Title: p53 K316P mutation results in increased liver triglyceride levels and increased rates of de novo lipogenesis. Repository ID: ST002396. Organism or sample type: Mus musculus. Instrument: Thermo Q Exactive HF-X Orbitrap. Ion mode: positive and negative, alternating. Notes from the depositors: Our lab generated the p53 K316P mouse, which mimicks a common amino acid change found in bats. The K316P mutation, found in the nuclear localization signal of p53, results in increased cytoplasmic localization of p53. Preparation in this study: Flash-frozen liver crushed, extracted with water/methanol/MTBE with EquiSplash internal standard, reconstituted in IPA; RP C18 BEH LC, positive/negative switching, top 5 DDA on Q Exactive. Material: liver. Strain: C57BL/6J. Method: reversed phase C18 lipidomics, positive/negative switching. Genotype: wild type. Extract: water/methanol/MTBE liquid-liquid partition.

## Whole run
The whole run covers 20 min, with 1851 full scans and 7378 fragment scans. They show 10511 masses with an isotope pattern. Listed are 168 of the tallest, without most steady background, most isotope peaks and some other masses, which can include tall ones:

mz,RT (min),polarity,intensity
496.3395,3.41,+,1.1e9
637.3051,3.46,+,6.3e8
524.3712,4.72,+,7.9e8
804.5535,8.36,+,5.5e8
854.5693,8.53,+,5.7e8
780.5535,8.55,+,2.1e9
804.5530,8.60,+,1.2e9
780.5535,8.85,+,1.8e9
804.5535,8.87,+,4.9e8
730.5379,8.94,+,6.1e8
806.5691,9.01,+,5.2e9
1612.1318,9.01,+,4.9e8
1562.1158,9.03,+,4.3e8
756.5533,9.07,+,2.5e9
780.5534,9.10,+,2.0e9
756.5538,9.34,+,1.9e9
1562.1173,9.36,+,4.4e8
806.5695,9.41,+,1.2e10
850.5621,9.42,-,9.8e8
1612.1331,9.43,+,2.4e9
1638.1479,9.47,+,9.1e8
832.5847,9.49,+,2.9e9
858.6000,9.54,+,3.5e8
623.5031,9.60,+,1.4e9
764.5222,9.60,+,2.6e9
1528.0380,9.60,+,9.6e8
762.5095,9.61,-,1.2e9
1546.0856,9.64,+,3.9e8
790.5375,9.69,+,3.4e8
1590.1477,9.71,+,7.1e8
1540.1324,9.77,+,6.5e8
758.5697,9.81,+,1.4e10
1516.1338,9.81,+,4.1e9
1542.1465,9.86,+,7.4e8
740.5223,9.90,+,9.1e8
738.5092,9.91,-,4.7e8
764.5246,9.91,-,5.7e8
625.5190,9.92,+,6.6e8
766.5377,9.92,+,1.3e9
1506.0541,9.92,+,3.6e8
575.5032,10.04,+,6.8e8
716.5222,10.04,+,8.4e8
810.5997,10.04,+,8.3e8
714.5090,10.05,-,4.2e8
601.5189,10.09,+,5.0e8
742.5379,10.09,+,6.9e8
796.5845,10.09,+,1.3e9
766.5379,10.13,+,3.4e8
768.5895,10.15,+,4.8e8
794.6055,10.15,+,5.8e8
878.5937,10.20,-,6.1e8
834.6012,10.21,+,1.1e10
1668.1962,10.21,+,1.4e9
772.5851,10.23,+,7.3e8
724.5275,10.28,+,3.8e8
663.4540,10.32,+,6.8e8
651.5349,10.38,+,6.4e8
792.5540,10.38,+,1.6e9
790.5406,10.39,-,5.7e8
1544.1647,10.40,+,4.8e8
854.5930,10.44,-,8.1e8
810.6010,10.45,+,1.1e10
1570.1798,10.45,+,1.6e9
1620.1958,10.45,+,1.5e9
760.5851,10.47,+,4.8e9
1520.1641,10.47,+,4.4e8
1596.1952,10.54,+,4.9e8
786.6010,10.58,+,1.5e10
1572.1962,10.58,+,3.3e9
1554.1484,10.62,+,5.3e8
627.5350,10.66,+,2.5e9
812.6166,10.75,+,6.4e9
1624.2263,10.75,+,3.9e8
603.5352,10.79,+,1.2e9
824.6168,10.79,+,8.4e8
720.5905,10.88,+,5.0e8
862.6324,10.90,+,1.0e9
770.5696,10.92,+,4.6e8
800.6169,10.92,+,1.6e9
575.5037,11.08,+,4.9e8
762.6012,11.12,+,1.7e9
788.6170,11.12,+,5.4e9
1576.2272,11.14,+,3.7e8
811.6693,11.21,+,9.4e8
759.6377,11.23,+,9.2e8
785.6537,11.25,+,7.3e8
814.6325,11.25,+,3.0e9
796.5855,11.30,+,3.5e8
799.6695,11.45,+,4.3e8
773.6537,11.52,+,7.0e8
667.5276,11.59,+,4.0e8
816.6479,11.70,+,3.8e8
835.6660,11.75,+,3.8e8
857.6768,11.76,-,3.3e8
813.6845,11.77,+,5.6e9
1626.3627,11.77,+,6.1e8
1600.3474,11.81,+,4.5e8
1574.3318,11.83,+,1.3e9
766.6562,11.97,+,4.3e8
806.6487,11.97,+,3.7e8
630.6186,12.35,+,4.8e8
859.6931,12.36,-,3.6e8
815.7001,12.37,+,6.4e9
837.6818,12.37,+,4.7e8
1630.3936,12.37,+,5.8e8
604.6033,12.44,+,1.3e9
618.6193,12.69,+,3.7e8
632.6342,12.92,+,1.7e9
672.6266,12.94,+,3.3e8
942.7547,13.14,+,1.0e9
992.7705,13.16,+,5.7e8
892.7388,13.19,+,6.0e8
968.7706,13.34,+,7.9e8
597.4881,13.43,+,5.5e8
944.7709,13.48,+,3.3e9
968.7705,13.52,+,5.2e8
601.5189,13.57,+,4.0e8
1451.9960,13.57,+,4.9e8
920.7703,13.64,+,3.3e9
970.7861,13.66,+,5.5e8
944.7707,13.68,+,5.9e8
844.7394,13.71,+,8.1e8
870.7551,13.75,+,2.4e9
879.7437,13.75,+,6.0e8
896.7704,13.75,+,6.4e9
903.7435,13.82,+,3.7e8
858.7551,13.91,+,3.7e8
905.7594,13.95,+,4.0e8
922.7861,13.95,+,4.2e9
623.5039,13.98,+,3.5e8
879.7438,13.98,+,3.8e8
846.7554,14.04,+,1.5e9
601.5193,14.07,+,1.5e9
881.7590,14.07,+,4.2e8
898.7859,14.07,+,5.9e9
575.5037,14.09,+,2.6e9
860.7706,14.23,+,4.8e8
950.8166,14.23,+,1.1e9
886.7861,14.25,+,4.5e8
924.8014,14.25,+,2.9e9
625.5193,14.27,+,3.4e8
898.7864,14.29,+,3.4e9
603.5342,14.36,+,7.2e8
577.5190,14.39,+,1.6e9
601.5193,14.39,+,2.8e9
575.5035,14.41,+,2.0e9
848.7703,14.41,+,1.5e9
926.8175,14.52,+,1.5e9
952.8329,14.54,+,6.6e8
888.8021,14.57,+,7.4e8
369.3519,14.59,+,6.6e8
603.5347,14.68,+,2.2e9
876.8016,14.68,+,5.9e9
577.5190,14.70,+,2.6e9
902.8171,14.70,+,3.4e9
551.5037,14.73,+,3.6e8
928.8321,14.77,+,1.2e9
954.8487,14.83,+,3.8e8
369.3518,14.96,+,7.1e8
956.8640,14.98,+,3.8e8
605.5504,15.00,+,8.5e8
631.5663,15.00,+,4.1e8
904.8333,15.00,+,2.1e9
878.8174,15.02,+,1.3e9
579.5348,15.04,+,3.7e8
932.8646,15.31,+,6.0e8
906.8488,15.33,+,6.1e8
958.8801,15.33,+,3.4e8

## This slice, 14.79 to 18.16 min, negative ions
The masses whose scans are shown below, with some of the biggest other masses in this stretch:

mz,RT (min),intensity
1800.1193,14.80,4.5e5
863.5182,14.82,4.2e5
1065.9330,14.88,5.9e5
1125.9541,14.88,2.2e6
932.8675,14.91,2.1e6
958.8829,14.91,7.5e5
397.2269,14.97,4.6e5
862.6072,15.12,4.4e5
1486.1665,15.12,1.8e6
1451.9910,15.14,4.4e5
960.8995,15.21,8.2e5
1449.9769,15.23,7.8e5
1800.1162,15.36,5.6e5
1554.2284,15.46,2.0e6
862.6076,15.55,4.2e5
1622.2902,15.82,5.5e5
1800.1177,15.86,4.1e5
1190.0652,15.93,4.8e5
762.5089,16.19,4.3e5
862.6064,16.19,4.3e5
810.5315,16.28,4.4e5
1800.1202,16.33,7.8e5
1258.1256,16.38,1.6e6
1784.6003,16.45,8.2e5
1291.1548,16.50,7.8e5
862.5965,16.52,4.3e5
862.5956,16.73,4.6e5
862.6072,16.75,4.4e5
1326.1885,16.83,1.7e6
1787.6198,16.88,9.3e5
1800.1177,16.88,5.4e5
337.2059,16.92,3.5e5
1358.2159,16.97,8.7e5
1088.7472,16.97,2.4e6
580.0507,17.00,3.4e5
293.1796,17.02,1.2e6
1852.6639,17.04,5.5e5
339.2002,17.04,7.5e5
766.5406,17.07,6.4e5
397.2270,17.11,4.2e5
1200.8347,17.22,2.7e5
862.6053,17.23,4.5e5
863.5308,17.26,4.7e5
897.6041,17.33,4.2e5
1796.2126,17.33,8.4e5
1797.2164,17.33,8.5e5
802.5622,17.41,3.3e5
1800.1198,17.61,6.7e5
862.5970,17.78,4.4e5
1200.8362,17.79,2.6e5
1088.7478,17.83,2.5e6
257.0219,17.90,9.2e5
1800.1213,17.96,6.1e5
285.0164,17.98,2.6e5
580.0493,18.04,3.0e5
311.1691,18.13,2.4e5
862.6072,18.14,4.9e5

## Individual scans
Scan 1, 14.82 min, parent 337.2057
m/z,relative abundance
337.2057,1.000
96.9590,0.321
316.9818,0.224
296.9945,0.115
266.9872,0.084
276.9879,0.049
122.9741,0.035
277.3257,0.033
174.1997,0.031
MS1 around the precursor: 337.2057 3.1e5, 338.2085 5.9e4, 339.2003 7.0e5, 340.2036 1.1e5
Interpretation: Ion formula C16H33O5S-; adduct and structure open.

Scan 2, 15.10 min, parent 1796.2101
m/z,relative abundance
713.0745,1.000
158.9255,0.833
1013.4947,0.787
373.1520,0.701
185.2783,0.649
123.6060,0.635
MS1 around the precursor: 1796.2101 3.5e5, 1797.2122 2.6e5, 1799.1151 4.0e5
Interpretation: Ion formula probably C94H177N2O25P2-. Much of the strong signal is not assigned to this ion.

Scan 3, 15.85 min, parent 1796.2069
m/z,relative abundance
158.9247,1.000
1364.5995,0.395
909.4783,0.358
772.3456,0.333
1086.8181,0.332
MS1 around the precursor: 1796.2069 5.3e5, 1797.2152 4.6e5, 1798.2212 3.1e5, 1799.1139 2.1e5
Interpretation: Ion formula probably C94H177N2O25P2-. A better scan would help confirm this. Much of the strong signal is not assigned to this ion.

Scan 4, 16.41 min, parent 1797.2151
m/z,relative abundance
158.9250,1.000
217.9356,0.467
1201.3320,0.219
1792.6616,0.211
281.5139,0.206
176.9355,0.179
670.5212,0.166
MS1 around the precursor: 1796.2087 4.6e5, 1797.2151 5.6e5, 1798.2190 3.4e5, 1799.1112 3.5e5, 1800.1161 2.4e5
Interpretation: Ion formula probably C94H177N2O25P2-. What was isolated is the M+1 isotope of that ion.

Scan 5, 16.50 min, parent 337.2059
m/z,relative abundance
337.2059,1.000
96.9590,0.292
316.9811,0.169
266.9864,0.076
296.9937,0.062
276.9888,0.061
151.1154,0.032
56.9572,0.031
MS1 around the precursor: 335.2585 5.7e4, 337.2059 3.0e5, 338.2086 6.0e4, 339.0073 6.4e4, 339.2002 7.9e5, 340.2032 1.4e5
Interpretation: Ion formula C16H33O5S-; adduct and structure open.

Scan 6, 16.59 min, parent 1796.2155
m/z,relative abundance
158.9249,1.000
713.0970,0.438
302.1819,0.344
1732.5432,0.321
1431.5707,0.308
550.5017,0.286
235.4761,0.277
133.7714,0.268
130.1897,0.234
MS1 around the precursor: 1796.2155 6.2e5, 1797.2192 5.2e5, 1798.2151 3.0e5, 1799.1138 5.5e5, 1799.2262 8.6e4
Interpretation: Ion formula probably C94H177N2O25P2-. Much of the strong signal is not assigned to this ion.

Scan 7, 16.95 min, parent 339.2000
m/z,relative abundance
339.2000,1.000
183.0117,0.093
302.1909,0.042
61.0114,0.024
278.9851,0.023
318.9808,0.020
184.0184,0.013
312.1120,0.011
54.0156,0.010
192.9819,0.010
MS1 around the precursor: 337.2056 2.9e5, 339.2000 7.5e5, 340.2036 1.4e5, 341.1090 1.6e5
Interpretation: C19H31O3S-; most likely C19H32O3S as [M-H]-. No structure assigned.

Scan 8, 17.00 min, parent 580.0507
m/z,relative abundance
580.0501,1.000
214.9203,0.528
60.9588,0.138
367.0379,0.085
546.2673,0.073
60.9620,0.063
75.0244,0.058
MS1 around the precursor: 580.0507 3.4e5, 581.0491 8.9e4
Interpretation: Likely inorganic or metal-containing ion. A better scan would help confirm this.

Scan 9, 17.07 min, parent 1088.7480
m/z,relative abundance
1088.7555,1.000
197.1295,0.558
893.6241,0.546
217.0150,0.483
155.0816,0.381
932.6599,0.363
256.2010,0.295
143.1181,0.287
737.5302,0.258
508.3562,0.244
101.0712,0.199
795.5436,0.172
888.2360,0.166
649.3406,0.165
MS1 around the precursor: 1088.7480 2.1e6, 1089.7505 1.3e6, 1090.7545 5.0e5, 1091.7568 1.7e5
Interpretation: Ion formula probably C55H98N11O11-. A better scan would help confirm this.
Possible structures for C55H99N11O11 [M-H]- (probability):
  CCC1NC(=O)CN(C)C(=O)C(C(C)C)N(C)C(=O)C(CC(C)C)N(C)C(=O)C(CC(C)C)N(C)C(=O)C(C)NC(=O)C(C)NC(=O)C(CC(C)C)N(C)C(=O)C(C(C)C)NC(=O)C(CC(C)C)N(C)C(=O)CN(C)C1=O 0.18
  not listed 0.82
Annotated peaks:
  155.0816 = C5H9N5O-•
  197.1295 = C10H17N2O2-
  256.2010 = C9H22N9-
  508.3562 = C31H46N3O3-
  649.3406 = C25H47N9O11-•
  1088.7555 = C55H98N11O11- (precursor)

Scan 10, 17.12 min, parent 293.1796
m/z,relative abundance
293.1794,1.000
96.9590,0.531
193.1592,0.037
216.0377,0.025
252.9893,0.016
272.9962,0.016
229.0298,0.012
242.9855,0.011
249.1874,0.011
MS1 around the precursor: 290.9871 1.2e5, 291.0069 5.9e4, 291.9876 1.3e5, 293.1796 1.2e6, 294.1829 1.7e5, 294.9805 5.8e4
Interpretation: C14H29O4S-; most likely C14H30O4S as [M-H]-. No structure assigned.

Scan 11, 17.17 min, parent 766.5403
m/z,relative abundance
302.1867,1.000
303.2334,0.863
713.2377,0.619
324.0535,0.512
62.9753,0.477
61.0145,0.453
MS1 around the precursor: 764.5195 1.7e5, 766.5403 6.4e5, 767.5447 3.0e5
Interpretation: Ion formula probably C43H77NO8P-.

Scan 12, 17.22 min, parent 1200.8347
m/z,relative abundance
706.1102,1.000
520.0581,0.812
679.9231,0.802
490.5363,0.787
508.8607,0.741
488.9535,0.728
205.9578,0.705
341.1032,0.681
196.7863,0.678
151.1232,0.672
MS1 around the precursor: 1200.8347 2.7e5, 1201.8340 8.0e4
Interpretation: Ion formula probably C62H110N11O12-. Much of the strong signal is not assigned to this ion.

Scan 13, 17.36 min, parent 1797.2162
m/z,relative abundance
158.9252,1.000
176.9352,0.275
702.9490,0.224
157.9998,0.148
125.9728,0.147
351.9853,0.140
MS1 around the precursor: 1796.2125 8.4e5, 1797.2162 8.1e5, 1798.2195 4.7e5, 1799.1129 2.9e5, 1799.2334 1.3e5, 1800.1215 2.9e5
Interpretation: Ion formula probably C94H177N2O25P2-. What was isolated is the M+1 isotope of that ion.

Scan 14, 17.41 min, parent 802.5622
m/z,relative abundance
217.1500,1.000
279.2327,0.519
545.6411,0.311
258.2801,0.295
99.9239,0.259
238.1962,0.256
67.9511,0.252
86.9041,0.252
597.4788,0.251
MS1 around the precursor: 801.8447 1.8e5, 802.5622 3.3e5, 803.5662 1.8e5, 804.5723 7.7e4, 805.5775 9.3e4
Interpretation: Ion formula probably C43H81NO10P-. Much of the strong signal is not assigned to this ion.

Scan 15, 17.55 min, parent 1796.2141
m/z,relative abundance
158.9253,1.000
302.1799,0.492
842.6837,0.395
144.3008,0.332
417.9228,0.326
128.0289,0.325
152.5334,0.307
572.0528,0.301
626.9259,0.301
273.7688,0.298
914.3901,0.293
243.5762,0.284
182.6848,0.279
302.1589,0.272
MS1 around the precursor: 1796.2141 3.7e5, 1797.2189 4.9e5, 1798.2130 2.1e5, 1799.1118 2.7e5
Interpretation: Ion formula probably C94H177N2O25P2-. Much of the strong signal is not assigned to this ion.

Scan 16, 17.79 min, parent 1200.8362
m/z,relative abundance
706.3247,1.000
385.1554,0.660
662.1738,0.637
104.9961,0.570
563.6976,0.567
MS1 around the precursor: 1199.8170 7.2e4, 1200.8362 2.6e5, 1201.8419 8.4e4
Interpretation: Ion formula probably C62H110N11O12-. Much of the strong signal is not assigned to this ion.

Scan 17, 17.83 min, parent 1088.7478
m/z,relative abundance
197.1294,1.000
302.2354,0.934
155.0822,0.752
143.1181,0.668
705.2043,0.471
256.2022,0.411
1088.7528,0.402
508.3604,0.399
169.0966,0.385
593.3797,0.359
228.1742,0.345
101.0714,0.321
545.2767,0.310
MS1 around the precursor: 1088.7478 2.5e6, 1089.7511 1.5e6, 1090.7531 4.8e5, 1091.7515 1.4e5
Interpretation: Ion formula probably C55H98N11O11-. A better scan would help confirm this.
Annotated peaks:
  197.1294 = C10H17N2O2-
  256.2022 = C9H22N9-
  1088.7528 = C55H98N11O11- (precursor)

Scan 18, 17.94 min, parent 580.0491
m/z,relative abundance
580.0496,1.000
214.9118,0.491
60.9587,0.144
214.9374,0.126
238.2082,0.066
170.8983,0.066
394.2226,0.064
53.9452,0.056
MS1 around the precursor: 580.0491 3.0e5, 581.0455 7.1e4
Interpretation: Likely inorganic or metal-containing ion.

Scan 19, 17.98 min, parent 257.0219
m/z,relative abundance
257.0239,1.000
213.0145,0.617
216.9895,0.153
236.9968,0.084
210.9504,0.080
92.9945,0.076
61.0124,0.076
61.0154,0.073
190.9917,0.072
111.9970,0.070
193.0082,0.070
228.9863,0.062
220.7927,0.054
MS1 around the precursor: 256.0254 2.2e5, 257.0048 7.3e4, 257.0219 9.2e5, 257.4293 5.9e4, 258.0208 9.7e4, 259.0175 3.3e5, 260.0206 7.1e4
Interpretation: Probably not a sample metabolite as such: nickel adduct ion, NiC6H16N2O3Cl-. A better scan would help confirm this.

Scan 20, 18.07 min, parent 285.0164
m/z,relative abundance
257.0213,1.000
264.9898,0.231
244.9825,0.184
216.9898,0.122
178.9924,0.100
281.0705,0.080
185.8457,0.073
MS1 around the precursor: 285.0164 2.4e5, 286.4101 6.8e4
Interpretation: Tentative formulas, best first: C14H9N2OS2-, score 0.24. Precursor loses CO to 257.0213.

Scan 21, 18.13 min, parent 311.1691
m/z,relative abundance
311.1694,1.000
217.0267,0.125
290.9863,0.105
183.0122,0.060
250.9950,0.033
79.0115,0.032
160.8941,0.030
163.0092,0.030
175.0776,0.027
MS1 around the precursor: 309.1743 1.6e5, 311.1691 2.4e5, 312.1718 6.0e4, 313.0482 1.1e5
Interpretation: Ion formula probably C17H27O3S-. This spectrum alone may not be enough to confirm it.

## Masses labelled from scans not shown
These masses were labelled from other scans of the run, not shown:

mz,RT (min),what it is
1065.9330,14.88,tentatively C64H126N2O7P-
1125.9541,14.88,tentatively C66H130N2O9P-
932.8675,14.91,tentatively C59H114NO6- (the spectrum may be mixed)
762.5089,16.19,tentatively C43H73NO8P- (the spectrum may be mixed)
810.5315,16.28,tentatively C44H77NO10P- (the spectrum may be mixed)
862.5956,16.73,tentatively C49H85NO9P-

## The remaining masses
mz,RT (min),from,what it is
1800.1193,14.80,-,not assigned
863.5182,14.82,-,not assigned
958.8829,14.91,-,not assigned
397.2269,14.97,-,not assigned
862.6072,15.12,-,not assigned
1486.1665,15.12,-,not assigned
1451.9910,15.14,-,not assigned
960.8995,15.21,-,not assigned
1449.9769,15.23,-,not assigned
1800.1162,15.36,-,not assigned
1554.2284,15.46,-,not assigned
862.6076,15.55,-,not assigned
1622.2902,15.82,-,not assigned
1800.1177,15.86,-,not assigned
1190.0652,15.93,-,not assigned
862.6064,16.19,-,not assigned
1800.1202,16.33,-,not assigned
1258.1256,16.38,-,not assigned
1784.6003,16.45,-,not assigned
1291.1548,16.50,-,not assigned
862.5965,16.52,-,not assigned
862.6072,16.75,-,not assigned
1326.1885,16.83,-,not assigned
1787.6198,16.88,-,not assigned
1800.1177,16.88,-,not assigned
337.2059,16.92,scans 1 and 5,probably C16H33O5S-
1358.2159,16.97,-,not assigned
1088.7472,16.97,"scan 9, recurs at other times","tentatively C55H98N11O11- (perhaps background, or a peak's tail)"
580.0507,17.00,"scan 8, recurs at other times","probably an inorganic or metal-containing ion (perhaps background, or a peak's tail)"
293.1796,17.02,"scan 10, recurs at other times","probably C14H30O4S [M-H]- (perhaps background, or a peak's tail)"
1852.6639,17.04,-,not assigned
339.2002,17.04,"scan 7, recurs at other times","probably C19H32O3S [M-H]- (perhaps background, or a peak's tail)"
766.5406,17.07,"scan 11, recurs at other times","tentatively C43H77NO8P- (perhaps background, or a peak's tail)"
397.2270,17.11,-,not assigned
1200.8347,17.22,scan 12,tentatively C62H110N11O12- (the spectrum may be mixed)
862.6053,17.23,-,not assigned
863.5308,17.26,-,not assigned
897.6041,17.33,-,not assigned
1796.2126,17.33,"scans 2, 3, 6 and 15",tentatively C94H177N2O25P2- (the spectrum may be mixed)
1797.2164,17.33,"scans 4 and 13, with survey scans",probably an isotope peak of 1796.2126
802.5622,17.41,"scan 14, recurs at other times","tentatively C43H81NO10P- (the spectrum may be mixed) (perhaps background, or a peak's tail)"
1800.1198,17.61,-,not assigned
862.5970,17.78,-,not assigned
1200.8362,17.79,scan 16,tentatively C62H110N11O12- (the spectrum may be mixed)
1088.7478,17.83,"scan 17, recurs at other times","tentatively C55H98N11O11- (perhaps background, or a peak's tail)"
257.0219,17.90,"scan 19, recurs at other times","probably a nickel adduct ion (perhaps background, or a peak's tail)"
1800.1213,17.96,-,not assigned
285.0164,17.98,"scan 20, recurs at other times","not assigned (perhaps background, or a peak's tail)"
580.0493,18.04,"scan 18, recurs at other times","probably an inorganic or metal-containing ion (perhaps background, or a peak's tail)"
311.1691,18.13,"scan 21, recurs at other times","tentatively C17H27O3S- (perhaps background, or a peak's tail)"
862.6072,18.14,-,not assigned